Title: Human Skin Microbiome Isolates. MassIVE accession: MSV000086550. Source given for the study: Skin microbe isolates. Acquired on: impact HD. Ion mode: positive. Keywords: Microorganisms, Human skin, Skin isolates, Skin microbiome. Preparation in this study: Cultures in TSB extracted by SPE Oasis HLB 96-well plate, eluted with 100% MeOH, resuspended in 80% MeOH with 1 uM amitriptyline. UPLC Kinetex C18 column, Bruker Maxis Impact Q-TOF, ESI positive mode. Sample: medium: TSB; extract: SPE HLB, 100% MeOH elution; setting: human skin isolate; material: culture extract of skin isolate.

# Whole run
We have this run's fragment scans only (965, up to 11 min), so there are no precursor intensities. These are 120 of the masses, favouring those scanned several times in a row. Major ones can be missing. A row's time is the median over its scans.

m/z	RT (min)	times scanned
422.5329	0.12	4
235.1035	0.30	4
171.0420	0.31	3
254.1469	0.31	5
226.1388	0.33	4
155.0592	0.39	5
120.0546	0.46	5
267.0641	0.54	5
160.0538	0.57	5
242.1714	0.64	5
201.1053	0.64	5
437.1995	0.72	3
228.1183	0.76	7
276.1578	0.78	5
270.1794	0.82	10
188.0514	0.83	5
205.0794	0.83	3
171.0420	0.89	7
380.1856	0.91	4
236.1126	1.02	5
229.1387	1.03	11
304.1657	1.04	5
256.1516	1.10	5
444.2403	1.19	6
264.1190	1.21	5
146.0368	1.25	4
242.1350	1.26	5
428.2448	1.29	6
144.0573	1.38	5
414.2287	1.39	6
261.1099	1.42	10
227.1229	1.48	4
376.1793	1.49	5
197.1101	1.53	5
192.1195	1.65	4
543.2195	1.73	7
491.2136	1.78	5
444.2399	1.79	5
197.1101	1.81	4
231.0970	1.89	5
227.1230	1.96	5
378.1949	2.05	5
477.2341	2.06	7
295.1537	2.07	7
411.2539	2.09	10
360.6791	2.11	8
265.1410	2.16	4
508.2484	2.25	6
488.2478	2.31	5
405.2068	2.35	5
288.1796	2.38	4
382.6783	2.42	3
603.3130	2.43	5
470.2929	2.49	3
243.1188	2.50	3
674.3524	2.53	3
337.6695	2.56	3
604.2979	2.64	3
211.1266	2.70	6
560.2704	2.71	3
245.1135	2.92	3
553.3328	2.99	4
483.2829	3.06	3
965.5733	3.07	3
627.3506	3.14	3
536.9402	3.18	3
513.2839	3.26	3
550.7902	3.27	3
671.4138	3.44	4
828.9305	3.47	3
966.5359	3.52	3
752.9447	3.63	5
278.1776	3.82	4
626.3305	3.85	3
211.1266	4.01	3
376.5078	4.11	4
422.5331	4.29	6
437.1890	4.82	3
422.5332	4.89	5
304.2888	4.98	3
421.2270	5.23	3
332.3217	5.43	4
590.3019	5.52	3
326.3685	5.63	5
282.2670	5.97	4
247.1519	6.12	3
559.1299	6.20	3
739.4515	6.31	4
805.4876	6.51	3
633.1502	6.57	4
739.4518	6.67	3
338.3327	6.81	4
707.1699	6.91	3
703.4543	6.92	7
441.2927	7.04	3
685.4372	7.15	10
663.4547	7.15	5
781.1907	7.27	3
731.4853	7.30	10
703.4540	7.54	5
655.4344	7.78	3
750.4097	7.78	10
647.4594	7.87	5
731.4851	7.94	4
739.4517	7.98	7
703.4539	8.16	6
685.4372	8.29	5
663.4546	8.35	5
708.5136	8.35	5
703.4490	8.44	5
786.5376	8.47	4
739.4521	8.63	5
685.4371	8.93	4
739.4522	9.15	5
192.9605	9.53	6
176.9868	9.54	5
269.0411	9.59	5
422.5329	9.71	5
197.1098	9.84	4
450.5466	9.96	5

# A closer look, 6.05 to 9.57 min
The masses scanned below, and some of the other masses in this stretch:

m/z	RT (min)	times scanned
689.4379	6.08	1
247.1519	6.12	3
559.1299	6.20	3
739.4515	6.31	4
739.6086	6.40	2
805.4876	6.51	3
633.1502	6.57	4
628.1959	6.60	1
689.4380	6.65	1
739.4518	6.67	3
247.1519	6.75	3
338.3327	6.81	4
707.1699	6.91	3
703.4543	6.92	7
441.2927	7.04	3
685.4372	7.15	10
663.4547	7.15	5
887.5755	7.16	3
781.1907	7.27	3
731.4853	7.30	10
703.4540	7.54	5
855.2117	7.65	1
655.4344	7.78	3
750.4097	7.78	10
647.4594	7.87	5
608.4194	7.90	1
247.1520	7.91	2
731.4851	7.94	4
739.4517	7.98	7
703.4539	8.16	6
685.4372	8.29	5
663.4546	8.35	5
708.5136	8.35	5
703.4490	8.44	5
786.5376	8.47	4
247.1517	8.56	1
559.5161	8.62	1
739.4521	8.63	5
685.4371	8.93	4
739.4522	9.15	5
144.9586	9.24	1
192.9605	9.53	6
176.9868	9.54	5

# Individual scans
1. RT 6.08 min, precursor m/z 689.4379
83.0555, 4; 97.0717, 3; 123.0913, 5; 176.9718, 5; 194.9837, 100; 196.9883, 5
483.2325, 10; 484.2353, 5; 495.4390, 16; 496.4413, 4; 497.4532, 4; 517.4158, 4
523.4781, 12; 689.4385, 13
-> Ion formula probably C34H67NaO10P+.
Peaks: 483.2325 C19H41NaO10P+; 495.4390 C29H60NaO4+ (loss of C5H7O6P); 689.4385 precursor

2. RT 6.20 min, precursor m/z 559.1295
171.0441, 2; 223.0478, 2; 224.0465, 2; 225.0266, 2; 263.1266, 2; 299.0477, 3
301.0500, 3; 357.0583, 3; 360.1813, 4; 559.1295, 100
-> Ion formula probably C26H25ClN6NaO3S+. A better scan would help confirm this.
Peaks: 360.1813 C21H22N5O+ (loss of C5H3ClNNaO2S); 559.1295 precursor
Candidates for C26H25ClN6O3S [M+Na]+, with the chance of each: N#CCCN(C1CCCC1)S(=O)(=O)c1ccc(Nc2ncc3c(n2)-c2ccc(Cl)cc2NC(=O)C3)cc1: 8%; [C-]#[N+]CCN(C1CCCC1)S(=O)(=O)c1ccc(Nc2ncc3c(n2)-c2ccc(Cl)cc2NC(=O)C3)cc1: 3%; none of these: 89%

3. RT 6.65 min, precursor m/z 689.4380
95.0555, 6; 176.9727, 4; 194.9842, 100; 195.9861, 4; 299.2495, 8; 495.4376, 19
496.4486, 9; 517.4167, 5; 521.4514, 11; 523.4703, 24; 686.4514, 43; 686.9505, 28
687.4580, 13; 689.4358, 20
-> Ion formula probably C34H67NaO10P+.
Peaks: 495.4376 C29H60NaO4+ (loss of C5H7O6P); 689.4358 precursor

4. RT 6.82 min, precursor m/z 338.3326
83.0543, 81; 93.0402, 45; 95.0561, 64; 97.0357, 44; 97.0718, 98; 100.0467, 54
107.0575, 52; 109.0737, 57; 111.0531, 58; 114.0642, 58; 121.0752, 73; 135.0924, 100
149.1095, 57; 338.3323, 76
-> Not annotated.

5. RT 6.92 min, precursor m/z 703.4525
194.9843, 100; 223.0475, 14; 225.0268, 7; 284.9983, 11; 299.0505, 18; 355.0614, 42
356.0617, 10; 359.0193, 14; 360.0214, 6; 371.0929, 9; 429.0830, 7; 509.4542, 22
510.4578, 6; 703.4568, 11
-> Ion formula probably C35H69NaO10P+.
Peaks: 284.9983 C5H11NaO10P+; 299.0505 C7H17NaO9P+; 509.4542 C30H62NaO4+ (loss of C5H7O6P); 703.4568 precursor

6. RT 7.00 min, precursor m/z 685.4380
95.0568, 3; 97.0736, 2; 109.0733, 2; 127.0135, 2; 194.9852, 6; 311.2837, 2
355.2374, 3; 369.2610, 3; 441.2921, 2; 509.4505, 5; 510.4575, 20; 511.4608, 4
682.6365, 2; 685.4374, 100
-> Composition C42H63NaO4P+; not identified further. This ion alone may not settle the call.

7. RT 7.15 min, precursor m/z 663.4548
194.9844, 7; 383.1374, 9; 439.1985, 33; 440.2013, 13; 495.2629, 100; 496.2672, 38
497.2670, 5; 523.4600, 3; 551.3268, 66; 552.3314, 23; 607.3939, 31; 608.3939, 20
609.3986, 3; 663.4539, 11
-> Putatively Tris(2,4-di-tert-butylphenyl)phosphate (C42H63O4P, [M+H]+): CC(C)(C)c1ccc(OP(=O)(Oc2ccc(C(C)(C)C)cc2C(C)(C)C)Oc2ccc(C(C)(C)C)cc2C(C)(C)C)c(C(C)(C)C)c1 Regioisomers cannot be ruled out by MS2.
Peaks: 551.3268 C34H48O4P+ (loss of C8H16); 663.4539 precursor

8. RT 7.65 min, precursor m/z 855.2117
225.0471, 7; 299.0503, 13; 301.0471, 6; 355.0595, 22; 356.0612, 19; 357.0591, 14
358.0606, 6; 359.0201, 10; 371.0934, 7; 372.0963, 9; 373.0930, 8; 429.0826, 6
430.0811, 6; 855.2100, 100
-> Ion formula probably C42H40NaO18+. A better scan would help confirm this.
Peaks: 301.0471 C17H10NaO4+; 357.0591 C16H14NaO8+; 372.0963 C21H17NaO5+•; 373.0930 C19H17O8+; 429.0826 C21H17O10+; 855.2100 precursor

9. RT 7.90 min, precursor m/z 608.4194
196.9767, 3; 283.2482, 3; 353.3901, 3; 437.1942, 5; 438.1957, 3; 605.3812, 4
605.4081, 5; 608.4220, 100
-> Ion formula probably C31H64NO6P2+. A better scan would help confirm this.

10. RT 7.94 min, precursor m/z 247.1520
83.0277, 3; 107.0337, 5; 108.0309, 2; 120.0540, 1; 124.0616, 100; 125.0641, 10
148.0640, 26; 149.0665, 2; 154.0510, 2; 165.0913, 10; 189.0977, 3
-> By mass alone: 107.0337 C3H7O4+.

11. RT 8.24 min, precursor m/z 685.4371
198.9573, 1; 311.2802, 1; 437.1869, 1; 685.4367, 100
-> Composition C42H63NaO4P+; not identified further. This ion alone may not settle the call.

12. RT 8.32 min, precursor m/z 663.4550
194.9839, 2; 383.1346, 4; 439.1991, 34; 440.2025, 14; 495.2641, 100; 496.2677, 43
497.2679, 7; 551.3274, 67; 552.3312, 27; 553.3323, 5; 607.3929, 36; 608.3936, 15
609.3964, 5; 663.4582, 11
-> Level 2: Tris(2,4-di-tert-butylphenyl)phosphate | C42H63O4P | [M+H]+ | CC(C)(C)c1ccc(OP(=O)(Oc2ccc(C(C)(C)C)cc2C(C)(C)C)Oc2ccc(C(C)(C)C)cc2C(C)(C)C)c(C(C)(C)C)c1 A positional isomer or stereoisomer could give the same spectrum.
Peaks: 551.3274 C34H48O4P+ (loss of C8H16); 607.3929 C38H56O4P+ (loss of C4H8); 663.4582 precursor

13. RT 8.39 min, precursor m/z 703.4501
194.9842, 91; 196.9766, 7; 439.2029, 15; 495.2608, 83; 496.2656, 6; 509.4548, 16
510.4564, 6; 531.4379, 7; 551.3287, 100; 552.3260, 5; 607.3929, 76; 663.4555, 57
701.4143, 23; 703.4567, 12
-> Ion formula probably C42H65NaO5P+. A better scan would help confirm this.
Peaks: 439.2029 C26H32O4P+; 551.3287 C34H48O4P+ (loss of C8H17NaO); 607.3929 C38H56O4P+ (loss of C4H9NaO); 663.4555 C42H64O4P+ (loss of HNaO)

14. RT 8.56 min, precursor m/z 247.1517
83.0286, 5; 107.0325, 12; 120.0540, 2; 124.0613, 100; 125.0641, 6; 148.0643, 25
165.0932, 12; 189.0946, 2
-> Unassigned.

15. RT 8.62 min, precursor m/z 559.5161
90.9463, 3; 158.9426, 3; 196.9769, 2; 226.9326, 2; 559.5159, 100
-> Likely inorganic or metal-containing ion.

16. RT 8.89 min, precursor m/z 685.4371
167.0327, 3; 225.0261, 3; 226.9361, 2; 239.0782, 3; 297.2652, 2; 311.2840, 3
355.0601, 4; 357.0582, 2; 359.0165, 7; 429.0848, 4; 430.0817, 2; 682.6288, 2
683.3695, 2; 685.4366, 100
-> Composition C42H63NaO4P+; not identified further. This ion alone may not settle the call.

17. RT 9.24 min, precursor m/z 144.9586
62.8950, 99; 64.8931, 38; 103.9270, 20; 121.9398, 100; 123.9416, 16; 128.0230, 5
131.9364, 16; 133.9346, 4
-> Likely inorganic or metal-containing ion.

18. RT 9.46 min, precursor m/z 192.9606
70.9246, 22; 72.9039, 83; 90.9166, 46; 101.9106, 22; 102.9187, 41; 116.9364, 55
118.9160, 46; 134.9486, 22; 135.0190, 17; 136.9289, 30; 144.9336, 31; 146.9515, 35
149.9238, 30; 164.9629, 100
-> Likely inorganic or metal-containing ion.

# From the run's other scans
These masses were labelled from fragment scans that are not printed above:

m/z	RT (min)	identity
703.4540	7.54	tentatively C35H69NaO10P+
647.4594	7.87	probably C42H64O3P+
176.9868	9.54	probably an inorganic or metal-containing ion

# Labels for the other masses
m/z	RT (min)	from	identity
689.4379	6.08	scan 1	tentatively C34H67NaO10P+
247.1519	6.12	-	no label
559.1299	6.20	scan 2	tentatively C26H25ClN6NaO3S+
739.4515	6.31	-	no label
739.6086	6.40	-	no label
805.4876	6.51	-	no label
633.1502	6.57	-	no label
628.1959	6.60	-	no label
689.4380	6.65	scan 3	tentatively C34H67NaO10P+
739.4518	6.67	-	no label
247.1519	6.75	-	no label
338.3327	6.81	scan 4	no label
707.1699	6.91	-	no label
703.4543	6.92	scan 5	tentatively C35H69NaO10P+
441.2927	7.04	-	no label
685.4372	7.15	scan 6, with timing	probably [M+Na]+ of the molecule that gives 663.4547 (putatively Tris(2,4-di-tert-butylphenyl)phosphate), usually a lab contaminant
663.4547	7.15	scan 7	putatively Tris(2,4-di-tert-butylphenyl)phosphate, C42H63O4P [M+H]+, usually a lab contaminant
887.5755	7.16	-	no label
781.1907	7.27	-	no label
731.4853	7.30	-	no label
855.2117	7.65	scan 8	tentatively C42H40NaO18+
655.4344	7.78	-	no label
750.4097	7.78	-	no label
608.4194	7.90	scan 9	tentatively C31H64NO6P2+
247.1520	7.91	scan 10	no label
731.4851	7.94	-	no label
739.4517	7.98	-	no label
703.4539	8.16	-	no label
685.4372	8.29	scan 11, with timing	probably [M+Na]+ of the molecule that gives 663.4546 (putatively Tris(2,4-di-tert-butylphenyl)phosphate), usually a lab contaminant
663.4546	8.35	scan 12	putatively Tris(2,4-di-tert-butylphenyl)phosphate, C42H63O4P [M+H]+, usually a lab contaminant
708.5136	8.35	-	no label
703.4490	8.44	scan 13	tentatively C42H65NaO5P+
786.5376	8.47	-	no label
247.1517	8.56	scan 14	no label
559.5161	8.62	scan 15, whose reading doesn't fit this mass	no label
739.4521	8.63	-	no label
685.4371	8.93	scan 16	probably C42H63NaO4P+
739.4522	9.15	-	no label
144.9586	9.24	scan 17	probably an inorganic or metal-containing ion
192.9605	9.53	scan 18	probably an inorganic or metal-containing ion

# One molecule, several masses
- At 7.15 min, 2 masses probably come from one molecule, putatively Tris(2,4-di-tert-butylphenyl)phosphate (C42H63O4P), usually a lab contaminant: 663.4547 [M+H]+ and 685.4372 [M+Na]+.
- At 8.35 min, 2 masses probably come from one molecule, putatively Tris(2,4-di-tert-butylphenyl)phosphate (C42H63O4P), usually a lab contaminant: 663.4546 [M+H]+ and 685.4372 [M+Na]+.